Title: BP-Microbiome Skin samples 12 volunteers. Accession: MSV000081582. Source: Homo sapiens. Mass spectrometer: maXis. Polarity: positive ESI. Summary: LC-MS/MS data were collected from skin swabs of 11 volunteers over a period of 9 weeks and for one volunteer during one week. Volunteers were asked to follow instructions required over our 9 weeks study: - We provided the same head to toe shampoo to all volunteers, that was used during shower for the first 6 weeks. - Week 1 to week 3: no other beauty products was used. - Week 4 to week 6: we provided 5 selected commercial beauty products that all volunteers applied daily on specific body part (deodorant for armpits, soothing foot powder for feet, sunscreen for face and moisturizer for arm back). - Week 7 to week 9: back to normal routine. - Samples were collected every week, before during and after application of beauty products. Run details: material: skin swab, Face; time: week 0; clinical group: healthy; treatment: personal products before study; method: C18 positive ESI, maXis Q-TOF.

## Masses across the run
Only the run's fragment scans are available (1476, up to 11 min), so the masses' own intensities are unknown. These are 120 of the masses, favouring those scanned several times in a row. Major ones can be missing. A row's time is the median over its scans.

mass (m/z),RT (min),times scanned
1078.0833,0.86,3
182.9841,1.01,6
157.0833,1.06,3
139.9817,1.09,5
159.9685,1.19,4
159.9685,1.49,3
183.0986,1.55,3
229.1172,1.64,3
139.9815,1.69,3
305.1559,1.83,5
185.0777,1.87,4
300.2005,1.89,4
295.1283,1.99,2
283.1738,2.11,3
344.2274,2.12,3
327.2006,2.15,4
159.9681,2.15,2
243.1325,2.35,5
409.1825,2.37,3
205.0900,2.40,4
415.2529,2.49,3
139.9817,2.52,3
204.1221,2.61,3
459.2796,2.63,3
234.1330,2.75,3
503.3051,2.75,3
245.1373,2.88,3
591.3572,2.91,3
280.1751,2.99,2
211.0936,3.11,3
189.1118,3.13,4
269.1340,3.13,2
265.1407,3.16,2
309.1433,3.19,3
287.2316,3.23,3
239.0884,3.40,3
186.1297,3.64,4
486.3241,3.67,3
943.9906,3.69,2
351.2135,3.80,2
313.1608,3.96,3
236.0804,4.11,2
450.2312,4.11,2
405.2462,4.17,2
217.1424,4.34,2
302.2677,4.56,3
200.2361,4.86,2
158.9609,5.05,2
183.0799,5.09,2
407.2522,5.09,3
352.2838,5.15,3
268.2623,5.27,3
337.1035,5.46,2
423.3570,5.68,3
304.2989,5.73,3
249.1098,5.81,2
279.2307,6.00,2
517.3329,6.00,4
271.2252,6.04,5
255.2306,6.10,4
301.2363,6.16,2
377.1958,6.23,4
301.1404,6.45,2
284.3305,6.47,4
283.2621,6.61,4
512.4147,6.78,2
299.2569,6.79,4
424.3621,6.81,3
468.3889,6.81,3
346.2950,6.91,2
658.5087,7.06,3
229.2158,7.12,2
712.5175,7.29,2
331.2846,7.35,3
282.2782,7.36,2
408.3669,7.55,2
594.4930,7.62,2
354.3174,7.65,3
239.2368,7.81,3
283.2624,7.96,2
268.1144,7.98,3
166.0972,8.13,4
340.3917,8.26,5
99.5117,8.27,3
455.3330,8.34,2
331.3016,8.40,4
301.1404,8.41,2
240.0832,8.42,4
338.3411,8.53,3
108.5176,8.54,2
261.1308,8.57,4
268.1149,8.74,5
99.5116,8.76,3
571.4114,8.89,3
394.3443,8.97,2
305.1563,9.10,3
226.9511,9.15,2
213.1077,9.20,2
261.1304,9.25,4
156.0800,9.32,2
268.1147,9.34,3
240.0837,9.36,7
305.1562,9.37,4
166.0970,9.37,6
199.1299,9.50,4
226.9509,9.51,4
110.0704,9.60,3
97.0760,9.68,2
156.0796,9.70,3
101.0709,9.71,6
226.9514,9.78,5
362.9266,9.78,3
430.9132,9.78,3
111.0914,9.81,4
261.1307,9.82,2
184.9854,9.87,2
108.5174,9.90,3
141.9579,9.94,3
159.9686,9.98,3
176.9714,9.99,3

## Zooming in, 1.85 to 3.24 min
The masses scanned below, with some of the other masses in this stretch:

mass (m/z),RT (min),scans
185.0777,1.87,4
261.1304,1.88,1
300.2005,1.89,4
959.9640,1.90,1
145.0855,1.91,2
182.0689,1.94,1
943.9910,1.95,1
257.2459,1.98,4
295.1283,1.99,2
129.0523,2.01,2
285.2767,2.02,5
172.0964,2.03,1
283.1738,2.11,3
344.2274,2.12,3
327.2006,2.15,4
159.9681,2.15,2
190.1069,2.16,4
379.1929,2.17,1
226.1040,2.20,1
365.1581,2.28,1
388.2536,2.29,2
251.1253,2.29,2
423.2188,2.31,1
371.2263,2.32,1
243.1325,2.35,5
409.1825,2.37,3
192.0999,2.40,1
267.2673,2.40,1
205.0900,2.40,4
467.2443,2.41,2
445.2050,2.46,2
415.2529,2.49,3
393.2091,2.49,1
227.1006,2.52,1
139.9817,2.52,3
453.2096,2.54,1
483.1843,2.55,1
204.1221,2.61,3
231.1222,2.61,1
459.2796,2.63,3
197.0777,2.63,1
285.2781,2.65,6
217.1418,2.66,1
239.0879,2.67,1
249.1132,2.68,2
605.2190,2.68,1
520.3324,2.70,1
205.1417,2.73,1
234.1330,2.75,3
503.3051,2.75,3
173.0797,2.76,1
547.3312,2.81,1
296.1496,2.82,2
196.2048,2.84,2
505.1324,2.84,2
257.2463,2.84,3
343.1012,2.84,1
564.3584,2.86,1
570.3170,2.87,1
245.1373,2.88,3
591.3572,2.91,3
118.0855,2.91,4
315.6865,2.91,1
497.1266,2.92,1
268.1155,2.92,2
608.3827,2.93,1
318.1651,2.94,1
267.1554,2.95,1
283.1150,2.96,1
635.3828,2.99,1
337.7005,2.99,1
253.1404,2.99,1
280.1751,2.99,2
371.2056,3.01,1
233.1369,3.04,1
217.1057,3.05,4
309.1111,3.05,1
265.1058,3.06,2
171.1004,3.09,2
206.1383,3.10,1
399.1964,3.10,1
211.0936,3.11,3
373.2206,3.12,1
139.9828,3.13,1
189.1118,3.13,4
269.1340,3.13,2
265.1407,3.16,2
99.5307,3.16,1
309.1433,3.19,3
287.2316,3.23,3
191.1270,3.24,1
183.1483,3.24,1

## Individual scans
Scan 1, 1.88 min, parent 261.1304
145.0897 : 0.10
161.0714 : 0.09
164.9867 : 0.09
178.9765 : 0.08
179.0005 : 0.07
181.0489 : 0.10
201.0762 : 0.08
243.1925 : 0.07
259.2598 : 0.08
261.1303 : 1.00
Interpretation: Best ion formula, uncertain: C10H22NaO6+. This ion alone may not settle the call.

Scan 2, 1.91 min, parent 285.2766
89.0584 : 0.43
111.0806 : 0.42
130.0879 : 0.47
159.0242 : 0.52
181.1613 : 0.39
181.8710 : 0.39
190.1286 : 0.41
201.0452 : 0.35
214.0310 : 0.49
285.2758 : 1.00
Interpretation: Best ion formula, uncertain: C18H37O2+. A better scan would help confirm this. Some main peaks are unassigned, so the spectrum may be mixed.

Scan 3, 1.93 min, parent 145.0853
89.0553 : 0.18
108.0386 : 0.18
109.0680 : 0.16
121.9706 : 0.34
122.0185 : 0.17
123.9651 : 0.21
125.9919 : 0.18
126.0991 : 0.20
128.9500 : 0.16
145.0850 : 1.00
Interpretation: Best ion formula, uncertain: C7H13O3+. A better scan would help confirm this. Some main peaks are unassigned, so the spectrum may be mixed.

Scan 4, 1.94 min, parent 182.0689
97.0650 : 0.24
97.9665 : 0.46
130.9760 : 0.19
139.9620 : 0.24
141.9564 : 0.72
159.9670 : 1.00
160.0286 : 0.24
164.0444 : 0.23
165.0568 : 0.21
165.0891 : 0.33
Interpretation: Not annotated.

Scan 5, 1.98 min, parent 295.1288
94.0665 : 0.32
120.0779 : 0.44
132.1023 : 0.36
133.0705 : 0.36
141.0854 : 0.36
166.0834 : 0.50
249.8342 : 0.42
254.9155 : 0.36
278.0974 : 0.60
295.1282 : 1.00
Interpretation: Best ion formula, uncertain: C14H19N2O5+. Some main peaks are unassigned, so the spectrum may be mixed.

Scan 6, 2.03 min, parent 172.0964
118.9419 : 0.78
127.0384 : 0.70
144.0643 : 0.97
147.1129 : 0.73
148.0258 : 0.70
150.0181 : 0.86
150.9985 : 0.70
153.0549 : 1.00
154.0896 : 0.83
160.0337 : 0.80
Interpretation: Best ion formula, uncertain: C8H14NO3+. This ion alone may not settle the call. Some main peaks are unassigned, so the spectrum may be mixed.

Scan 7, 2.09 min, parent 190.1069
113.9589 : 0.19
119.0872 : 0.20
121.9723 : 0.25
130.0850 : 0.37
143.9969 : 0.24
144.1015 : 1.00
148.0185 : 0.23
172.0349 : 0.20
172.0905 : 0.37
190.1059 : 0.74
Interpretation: Best ion formula, uncertain: C8H16NO4+. Some main peaks are unassigned, so the spectrum may be mixed.

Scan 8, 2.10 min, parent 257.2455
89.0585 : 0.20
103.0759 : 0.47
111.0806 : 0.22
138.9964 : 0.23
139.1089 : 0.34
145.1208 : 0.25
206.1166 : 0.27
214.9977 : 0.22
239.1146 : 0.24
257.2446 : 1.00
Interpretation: Best ion formula, uncertain: C16H33O2+. A better scan would help confirm this.

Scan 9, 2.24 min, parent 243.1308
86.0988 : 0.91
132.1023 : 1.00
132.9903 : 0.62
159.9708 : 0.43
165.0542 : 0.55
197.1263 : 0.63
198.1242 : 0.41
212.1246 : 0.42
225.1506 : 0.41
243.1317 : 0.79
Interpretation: Precursor loses CH2O2 to 197.1263.

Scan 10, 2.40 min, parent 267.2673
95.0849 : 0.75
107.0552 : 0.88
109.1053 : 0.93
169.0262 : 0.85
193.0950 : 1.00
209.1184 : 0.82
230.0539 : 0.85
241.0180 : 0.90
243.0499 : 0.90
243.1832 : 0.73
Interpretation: Best ion formula, uncertain: C18H35O+. This ion alone may not settle the call. Some main peaks are unassigned, so the spectrum may be mixed.

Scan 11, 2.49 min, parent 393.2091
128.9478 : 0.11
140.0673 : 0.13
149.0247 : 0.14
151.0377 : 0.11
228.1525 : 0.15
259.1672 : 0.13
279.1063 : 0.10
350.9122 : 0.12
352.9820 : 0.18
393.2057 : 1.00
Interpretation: Ion formula C16H34NaO9+; adduct and structure open. This ion alone may not settle the call.

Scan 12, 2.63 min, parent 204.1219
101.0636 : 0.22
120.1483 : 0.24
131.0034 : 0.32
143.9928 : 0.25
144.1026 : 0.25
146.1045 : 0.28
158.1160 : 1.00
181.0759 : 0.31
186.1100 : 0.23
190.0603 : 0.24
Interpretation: Ion formula C9H18NO4+; adduct and structure open. A better scan would help confirm this. Some main peaks are unassigned, so the spectrum may be mixed.

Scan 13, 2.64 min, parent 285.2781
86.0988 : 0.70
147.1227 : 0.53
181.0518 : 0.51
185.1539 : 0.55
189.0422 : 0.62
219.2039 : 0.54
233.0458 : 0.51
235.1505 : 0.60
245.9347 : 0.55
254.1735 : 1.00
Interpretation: No confident match or formula.

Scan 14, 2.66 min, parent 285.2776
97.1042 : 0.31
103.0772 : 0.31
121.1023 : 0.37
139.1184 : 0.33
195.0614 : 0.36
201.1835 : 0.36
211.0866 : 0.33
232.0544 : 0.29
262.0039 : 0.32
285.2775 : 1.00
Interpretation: Best ion formula, uncertain: C18H37O2+. A better scan would help confirm this. Some main peaks are unassigned, so the spectrum may be mixed.

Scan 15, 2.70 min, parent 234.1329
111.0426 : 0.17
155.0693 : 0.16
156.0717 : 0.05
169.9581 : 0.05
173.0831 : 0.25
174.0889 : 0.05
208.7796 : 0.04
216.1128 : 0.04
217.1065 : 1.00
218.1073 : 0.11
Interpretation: [M+NH4]+ of C10H16O5; a weak lead is Lactone G (AA-DEG), O=C1CCCCC(=O)OCCOCCO1 or something close to it. A better scan would help confirm this.
Fragment ions: 217.1065: C10H17O5+ (NH3 lost); 155.0693: C8H11O3+; 111.0426: C6H7O2+
Candidates for C10H16O5 [M+NH4]+, with the chance of each: Lactone G (AA-DEG), O=C1CCCCC(=O)OCCOCCO1 (44%); 6-O-ethenyl 1-O-(2-hydroxyethyl) hexanedioate, C=COC(=O)CCCCC(=O)OCCO (3%); 6-(2-ethenoxyethoxy)-6-oxohexanoic acid, C=COCCOC(=O)CCCCC(=O)O (3%); none of these (50%)

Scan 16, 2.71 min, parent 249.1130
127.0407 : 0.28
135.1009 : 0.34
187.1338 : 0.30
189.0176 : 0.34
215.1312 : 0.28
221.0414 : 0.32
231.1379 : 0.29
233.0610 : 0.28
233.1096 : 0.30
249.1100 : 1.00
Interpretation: Best ion formula, uncertain: C14H17O4+. A better scan would help confirm this. Some main peaks are unassigned, so the spectrum may be mixed.

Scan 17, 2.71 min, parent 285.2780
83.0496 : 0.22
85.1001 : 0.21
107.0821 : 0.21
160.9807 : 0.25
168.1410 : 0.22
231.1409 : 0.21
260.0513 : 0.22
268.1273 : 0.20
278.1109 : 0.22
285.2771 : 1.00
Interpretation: Best ion formula, uncertain: C18H37O2+. A better scan would help confirm this. Some main peaks are unassigned, so the spectrum may be mixed.

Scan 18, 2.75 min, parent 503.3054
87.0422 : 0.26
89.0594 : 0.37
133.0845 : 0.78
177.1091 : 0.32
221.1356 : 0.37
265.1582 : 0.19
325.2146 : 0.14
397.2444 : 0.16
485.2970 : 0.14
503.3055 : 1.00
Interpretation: [M+H]+ of C22H46O12, probably undecaethylene glycol, OCCOCCOCCOCCOCCOCCOCCOCCOCCOCCOCCO.

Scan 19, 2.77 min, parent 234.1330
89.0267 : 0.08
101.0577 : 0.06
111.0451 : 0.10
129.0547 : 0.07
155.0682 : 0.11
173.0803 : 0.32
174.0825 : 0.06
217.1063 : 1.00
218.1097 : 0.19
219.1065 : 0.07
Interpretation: [M+NH4]+ of C10H16O5; best candidate, uncertain: Lactone G (AA-DEG), O=C1CCCCC(=O)OCCOCCO1. A better scan would help confirm this.
Fragment ions: 217.1063: C10H17O5+ (NH3 lost); 173.0803: C8H13O4+ (C2H7NO lost); 129.0547: C6H9O3+; 111.0451: C6H7O2+
Candidates for C10H16O5 [M+NH4]+, with the chance of each: Lactone G (AA-DEG), O=C1CCCCC(=O)OCCOCCO1 (60%); 6-(2-ethenoxyethoxy)-6-oxohexanoic acid, C=COCCOC(=O)CCCCC(=O)O (3%); none of these (37%)

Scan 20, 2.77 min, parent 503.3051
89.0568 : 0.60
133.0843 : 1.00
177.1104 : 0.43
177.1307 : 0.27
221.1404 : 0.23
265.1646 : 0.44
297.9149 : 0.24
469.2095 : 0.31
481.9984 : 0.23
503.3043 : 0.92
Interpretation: [M+H]+ of C22H46O12, probably undecaethylene glycol, OCCOCCOCCOCCOCCOCCOCCOCCOCCOCCOCCO. Some main peaks are unassigned, so the spectrum may be mixed.

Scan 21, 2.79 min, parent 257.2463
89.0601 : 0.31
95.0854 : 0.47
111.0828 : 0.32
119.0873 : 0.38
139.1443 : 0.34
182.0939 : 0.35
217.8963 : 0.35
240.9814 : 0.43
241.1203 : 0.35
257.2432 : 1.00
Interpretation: Fragments with one fitting formula: 89.0601 C4H9O2+. Often a marker: 89.0601 (polyethylene glycol unit); isomers are possible.

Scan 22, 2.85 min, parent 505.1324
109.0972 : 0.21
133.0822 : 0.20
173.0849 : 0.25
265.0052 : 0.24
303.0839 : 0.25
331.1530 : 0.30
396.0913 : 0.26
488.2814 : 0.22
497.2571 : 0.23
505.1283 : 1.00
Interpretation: Best ion formula, uncertain: C22H26NaO12+. This ion alone may not settle the call. Some main peaks are unassigned, so the spectrum may be mixed.

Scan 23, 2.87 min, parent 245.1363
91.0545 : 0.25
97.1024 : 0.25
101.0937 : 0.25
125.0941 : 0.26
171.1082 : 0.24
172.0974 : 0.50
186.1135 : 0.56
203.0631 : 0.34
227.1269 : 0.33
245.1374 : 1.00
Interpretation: Best ion formula, uncertain: C12H21O5+. A better scan would help confirm this. Some main peaks are unassigned, so the spectrum may be mixed.

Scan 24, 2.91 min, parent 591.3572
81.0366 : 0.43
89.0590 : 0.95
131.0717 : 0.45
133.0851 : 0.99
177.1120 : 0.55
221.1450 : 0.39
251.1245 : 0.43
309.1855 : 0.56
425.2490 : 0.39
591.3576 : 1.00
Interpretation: Ion formula C26H55O14+; adduct and structure open. A better scan would help confirm this. Some main peaks are unassigned, so the spectrum may be mixed.

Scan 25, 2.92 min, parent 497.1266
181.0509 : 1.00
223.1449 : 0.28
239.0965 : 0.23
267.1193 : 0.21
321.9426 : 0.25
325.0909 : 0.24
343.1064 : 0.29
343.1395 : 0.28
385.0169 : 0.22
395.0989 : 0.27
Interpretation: Best ion formula, uncertain: C22H25O13+. A better scan would help confirm this. Some main peaks are unassigned, so the spectrum may be mixed.

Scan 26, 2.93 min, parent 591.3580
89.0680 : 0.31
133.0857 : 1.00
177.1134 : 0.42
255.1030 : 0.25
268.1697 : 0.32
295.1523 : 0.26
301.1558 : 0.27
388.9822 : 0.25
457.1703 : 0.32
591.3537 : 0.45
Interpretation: [M+H]+ of C26H54O14; best candidate, uncertain: HO-PEG13-OH, OCCOCCOCCOCCOCCOCCOCCOCCOCCOCCOCCOCCOCCO.

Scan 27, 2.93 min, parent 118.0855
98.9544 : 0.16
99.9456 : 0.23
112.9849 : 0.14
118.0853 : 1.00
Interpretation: Best ion formula, uncertain: C5H12NO2+. A better scan would help confirm this.

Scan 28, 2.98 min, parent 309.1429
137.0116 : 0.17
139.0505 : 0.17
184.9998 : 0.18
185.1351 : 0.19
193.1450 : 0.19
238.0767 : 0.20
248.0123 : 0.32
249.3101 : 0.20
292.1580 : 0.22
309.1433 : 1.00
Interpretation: Best ion formula, uncertain: C15H21N2O5+. A better scan would help confirm this. Some main peaks are unassigned, so the spectrum may be mixed.

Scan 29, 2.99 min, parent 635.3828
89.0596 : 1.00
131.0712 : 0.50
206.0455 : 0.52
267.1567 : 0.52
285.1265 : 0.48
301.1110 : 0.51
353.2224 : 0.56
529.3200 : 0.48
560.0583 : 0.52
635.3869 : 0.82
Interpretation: Ion formula C28H59O15+; adduct and structure open. A better scan would help confirm this. Some main peaks are unassigned, so the spectrum may be mixed.

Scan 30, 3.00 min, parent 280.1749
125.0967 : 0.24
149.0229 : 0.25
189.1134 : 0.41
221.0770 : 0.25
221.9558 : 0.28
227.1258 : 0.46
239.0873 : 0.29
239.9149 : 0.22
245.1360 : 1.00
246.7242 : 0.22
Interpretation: Best ion formula, uncertain: C12H26NO6+.

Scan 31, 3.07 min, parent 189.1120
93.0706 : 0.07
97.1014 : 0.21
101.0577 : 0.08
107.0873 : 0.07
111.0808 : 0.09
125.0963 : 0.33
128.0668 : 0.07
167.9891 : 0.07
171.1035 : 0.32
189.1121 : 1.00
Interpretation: Likely formula C9H16O4 ([M+H]+, ion C9H17O4+).

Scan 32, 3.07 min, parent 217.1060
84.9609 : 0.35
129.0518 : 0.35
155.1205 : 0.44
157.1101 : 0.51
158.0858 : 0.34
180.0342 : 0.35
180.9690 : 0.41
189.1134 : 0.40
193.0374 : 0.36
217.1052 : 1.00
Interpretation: Best ion formula, uncertain: C10H17O5+. A better scan would help confirm this. Some main peaks are unassigned, so the spectrum may be mixed.

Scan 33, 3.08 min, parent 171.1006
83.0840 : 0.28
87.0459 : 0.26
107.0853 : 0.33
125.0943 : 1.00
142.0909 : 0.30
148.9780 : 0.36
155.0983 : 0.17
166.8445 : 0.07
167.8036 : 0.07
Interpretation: Best ion formula, uncertain: C9H15O3+.

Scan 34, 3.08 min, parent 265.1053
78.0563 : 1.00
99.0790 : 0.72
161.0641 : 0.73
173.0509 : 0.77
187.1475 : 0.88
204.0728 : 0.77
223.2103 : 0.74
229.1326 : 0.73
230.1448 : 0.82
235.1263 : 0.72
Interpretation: Best ion formula, uncertain: C14H17O5+. A better scan would help confirm this. Some main peaks are unassigned, so the spectrum may be mixed.

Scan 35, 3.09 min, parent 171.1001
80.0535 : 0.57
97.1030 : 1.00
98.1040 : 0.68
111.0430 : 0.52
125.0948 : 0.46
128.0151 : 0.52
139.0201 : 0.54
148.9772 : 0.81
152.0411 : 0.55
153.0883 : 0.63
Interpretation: Ion formula C9H15O3+; adduct and structure open. A better scan would help confirm this. Some main peaks are unassigned, so the spectrum may be mixed.

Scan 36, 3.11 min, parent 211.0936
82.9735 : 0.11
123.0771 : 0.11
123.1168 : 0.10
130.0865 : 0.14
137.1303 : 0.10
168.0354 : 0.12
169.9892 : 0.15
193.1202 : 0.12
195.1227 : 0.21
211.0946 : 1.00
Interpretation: Comes out with scan 31, and the two masses fit one molecule, C9H16O4, as [M+H]+ there and [M+Na]+ here. So this ion is probably C9H16NaO4+.

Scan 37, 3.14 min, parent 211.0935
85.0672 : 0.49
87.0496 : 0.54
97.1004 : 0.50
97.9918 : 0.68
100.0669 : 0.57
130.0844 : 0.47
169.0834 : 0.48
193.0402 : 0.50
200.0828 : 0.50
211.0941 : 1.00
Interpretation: Appears at about the same time as scan 31, and together they fit one molecule, C9H16O4, as [M+H]+ there and [M+Na]+ here. That would make the ion C9H16NaO4+.

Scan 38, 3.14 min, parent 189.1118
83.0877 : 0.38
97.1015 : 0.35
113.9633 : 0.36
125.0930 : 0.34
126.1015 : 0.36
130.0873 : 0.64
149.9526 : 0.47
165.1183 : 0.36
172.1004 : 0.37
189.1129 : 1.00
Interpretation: Ion formula C9H17O4+; adduct and structure open. A better scan would help confirm this. Some main peaks are unassigned, so the spectrum may be mixed.

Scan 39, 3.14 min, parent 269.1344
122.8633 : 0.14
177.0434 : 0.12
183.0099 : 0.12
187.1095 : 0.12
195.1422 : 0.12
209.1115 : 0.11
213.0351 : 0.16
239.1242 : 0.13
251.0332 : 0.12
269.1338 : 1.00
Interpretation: Precursor loses CH2O to 239.1242, C2H4O2 to 209.1115.

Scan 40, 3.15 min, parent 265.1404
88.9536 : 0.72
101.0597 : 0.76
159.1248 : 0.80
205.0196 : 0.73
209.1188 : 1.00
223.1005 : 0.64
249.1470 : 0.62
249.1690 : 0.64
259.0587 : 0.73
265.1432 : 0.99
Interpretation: Best ion formula, uncertain: C13H22NaO4+. This ion alone may not settle the call. Some main peaks are unassigned, so the spectrum may be mixed.

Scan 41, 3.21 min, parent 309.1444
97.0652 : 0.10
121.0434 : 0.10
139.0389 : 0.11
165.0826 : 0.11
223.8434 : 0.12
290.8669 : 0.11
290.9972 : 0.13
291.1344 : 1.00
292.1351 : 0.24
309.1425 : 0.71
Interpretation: Best ion formula, uncertain: C15H21N2O5+. A better scan would help confirm this.
Fragment ions: 309.1425: C15H21N2O5+ precursor; 291.1344: C15H19N2O4+ (H2O lost); 139.0389: C7H7O3+; 97.0652: C6H9O+
Candidates for C15H20N2O5 [M+H]+, with the chance of each: 2-[3-(3-nitroanilino)-3-oxopropyl]hexanoic acid, CCCCC(CCC(=O)Nc1cccc([N+](=O)[O-])c1)C(=O)O (29%); none of these (71%)

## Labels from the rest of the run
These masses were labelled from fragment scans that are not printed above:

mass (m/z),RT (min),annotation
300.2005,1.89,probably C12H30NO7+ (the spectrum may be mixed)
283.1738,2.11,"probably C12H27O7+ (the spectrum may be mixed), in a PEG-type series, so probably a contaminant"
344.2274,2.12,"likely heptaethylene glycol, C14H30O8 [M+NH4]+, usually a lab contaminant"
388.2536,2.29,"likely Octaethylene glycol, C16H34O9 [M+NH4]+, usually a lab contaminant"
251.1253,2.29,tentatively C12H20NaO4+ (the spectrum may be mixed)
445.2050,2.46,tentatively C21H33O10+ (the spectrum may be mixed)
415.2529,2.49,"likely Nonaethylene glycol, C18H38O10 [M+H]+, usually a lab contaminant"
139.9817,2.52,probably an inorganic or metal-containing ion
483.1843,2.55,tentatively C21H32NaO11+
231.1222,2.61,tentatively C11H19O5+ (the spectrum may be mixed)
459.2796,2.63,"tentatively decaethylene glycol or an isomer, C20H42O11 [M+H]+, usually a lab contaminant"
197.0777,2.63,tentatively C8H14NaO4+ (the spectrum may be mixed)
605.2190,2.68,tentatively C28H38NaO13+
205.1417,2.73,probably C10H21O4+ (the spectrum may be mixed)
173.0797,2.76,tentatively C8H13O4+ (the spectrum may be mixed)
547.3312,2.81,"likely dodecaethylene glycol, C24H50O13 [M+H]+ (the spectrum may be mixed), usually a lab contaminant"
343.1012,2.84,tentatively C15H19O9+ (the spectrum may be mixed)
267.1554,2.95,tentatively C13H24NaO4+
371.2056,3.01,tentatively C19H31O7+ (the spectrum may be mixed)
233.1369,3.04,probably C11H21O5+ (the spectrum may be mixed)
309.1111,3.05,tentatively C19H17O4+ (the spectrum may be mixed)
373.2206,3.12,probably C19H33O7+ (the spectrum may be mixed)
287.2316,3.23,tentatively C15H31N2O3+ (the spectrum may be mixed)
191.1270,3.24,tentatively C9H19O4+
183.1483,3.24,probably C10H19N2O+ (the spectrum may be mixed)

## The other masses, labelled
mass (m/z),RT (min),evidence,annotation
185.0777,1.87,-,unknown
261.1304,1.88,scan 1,tentatively C10H22NaO6+
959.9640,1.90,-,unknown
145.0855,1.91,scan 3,tentatively C7H13O3+ (the spectrum may be mixed)
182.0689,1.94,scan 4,unknown
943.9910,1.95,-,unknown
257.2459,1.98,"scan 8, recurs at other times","tentatively C16H33O2+ (perhaps background, or a peak's tail)"
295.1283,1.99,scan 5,tentatively C14H19N2O5+ (the spectrum may be mixed)
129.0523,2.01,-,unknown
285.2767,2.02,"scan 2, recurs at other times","tentatively C18H37O2+ (the spectrum may be mixed) (perhaps background, or a peak's tail)"
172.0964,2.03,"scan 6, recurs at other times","tentatively C8H14NO3+ (the spectrum may be mixed) (perhaps background, or a peak's tail)"
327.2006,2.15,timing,"probably [M+H]+ of the molecule that gives 344.2274 (likely heptaethylene glycol), usually a lab contaminant"
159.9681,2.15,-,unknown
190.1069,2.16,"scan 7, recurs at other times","tentatively C8H16NO4+ (the spectrum may be mixed) (perhaps background, or a peak's tail)"
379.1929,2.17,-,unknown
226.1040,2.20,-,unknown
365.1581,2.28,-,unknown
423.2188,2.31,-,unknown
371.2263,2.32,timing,"probably [M+H]+ of the molecule that gives 388.2536 (likely Octaethylene glycol), usually a lab contaminant"
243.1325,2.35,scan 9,unknown
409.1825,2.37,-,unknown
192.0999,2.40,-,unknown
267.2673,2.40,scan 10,tentatively C18H35O+ (the spectrum may be mixed)
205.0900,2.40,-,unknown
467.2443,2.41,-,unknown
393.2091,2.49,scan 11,probably C16H34NaO9+
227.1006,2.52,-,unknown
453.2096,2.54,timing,"probably [M+K]+ of the molecule that gives 415.2529 (likely Nonaethylene glycol), usually a lab contaminant"
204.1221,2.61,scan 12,probably C9H18NO4+ (the spectrum may be mixed)
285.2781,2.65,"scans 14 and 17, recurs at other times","tentatively C18H37O2+ (the spectrum may be mixed) (perhaps background, or a peak's tail)"
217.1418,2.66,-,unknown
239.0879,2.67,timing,"probably [M+Na]+ of the molecule that gives 234.1330 (tentatively Lactone G (AA-DEG) or an isomer), usually a lab contaminant"
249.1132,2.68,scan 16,tentatively C14H17O4+ (the spectrum may be mixed)
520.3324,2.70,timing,"probably [M+NH4]+ of the molecule that gives 503.3051 (likely undecaethylene glycol), usually a lab contaminant"
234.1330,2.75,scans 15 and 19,"tentatively Lactone G (AA-DEG) or an isomer, C10H16O5 [M+NH4]+, usually a lab contaminant"
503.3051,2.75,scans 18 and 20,"likely undecaethylene glycol, C22H46O12 [M+H]+, usually a lab contaminant"
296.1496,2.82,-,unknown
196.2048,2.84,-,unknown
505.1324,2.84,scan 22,tentatively C22H26NaO12+ (the spectrum may be mixed)
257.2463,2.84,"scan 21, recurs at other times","unknown (perhaps background, or a peak's tail)"
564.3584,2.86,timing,"probably [M+NH4]+ of the molecule that gives 547.3312 (likely dodecaethylene glycol), usually a lab contaminant"
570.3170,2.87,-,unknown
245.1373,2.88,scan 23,tentatively C12H21O5+ (the spectrum may be mixed)
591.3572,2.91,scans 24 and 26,"tentatively HO-PEG13-OH, C26H54O14 [M+H]+, usually a lab contaminant"
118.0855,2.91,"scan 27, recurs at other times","tentatively C5H12NO2+ (perhaps background, or a peak's tail)"
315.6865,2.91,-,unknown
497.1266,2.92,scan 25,tentatively C22H25O13+ (the spectrum may be mixed)
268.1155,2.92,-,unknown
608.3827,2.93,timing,"probably [M+NH4]+ of the molecule that gives 591.3572 (tentatively HO-PEG13-OH), usually a lab contaminant"
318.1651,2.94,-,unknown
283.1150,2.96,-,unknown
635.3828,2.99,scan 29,"probably C28H59O15+ (the spectrum may be mixed), in a PEG-type series, so probably a contaminant"
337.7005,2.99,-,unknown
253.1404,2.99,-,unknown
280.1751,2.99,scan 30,tentatively C12H26NO6+
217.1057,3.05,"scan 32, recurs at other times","tentatively C10H17O5+ (the spectrum may be mixed) (perhaps background, or a peak's tail)"
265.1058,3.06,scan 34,tentatively C14H17O5+ (the spectrum may be mixed)
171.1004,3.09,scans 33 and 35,tentatively C9H15O3+
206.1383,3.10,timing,probably [M+NH4]+ of the molecule that gives 189.1118 (C9H16O4)
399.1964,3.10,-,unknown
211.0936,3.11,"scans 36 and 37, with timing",probably [M+Na]+ of the molecule that gives 189.1118 (C9H16O4)
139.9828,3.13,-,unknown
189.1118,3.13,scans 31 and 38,probably C9H16O4 [M+H]+
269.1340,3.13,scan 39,unknown
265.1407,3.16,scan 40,tentatively C13H22NaO4+ (the spectrum may be mixed)
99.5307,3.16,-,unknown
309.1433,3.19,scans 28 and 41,tentatively C15H21N2O5+ (the spectrum may be mixed)

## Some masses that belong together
- At 2.12 min, 2 masses probably come from one molecule, likely heptaethylene glycol (C14H30O8), usually a lab contaminant: 344.2274 [M+NH4]+ and 327.2006 [M+H]+.
- At 2.29 min, 2 masses probably come from one molecule, likely Octaethylene glycol (C16H34O9), usually a lab contaminant: 388.2536 [M+NH4]+ and 371.2263 [M+H]+.
- At 2.49 min, 2 masses probably come from one molecule, likely Nonaethylene glycol (C18H38O10), usually a lab contaminant: 415.2529 [M+H]+ and 453.2096 [M+K]+.
- At 2.75 min, 2 masses probably come from one molecule, tentatively Lactone G (AA-DEG) or an isomer (C10H16O5), usually a lab contaminant: 234.1330 [M+NH4]+ and 239.0879 [M+Na]+.
- At 2.75 min, 2 masses probably come from one molecule, likely undecaethylene glycol (C22H46O12), usually a lab contaminant: 503.3051 [M+H]+ and 520.3324 [M+NH4]+.
- At 2.81 min, 2 masses probably come from one molecule, likely dodecaethylene glycol (C24H50O13), usually a lab contaminant: 547.3312 [M+H]+ and 564.3584 [M+NH4]+.
- At 2.91 min, 2 masses probably come from one molecule, tentatively HO-PEG13-OH (C26H54O14), usually a lab contaminant: 591.3572 [M+H]+ and 608.3827 [M+NH4]+.
- At 3.13 min, 3 masses probably come from one molecule, C9H16O4: 189.1118 [M+H]+, 211.0936 [M+Na]+ and 206.1383 [M+NH4]+.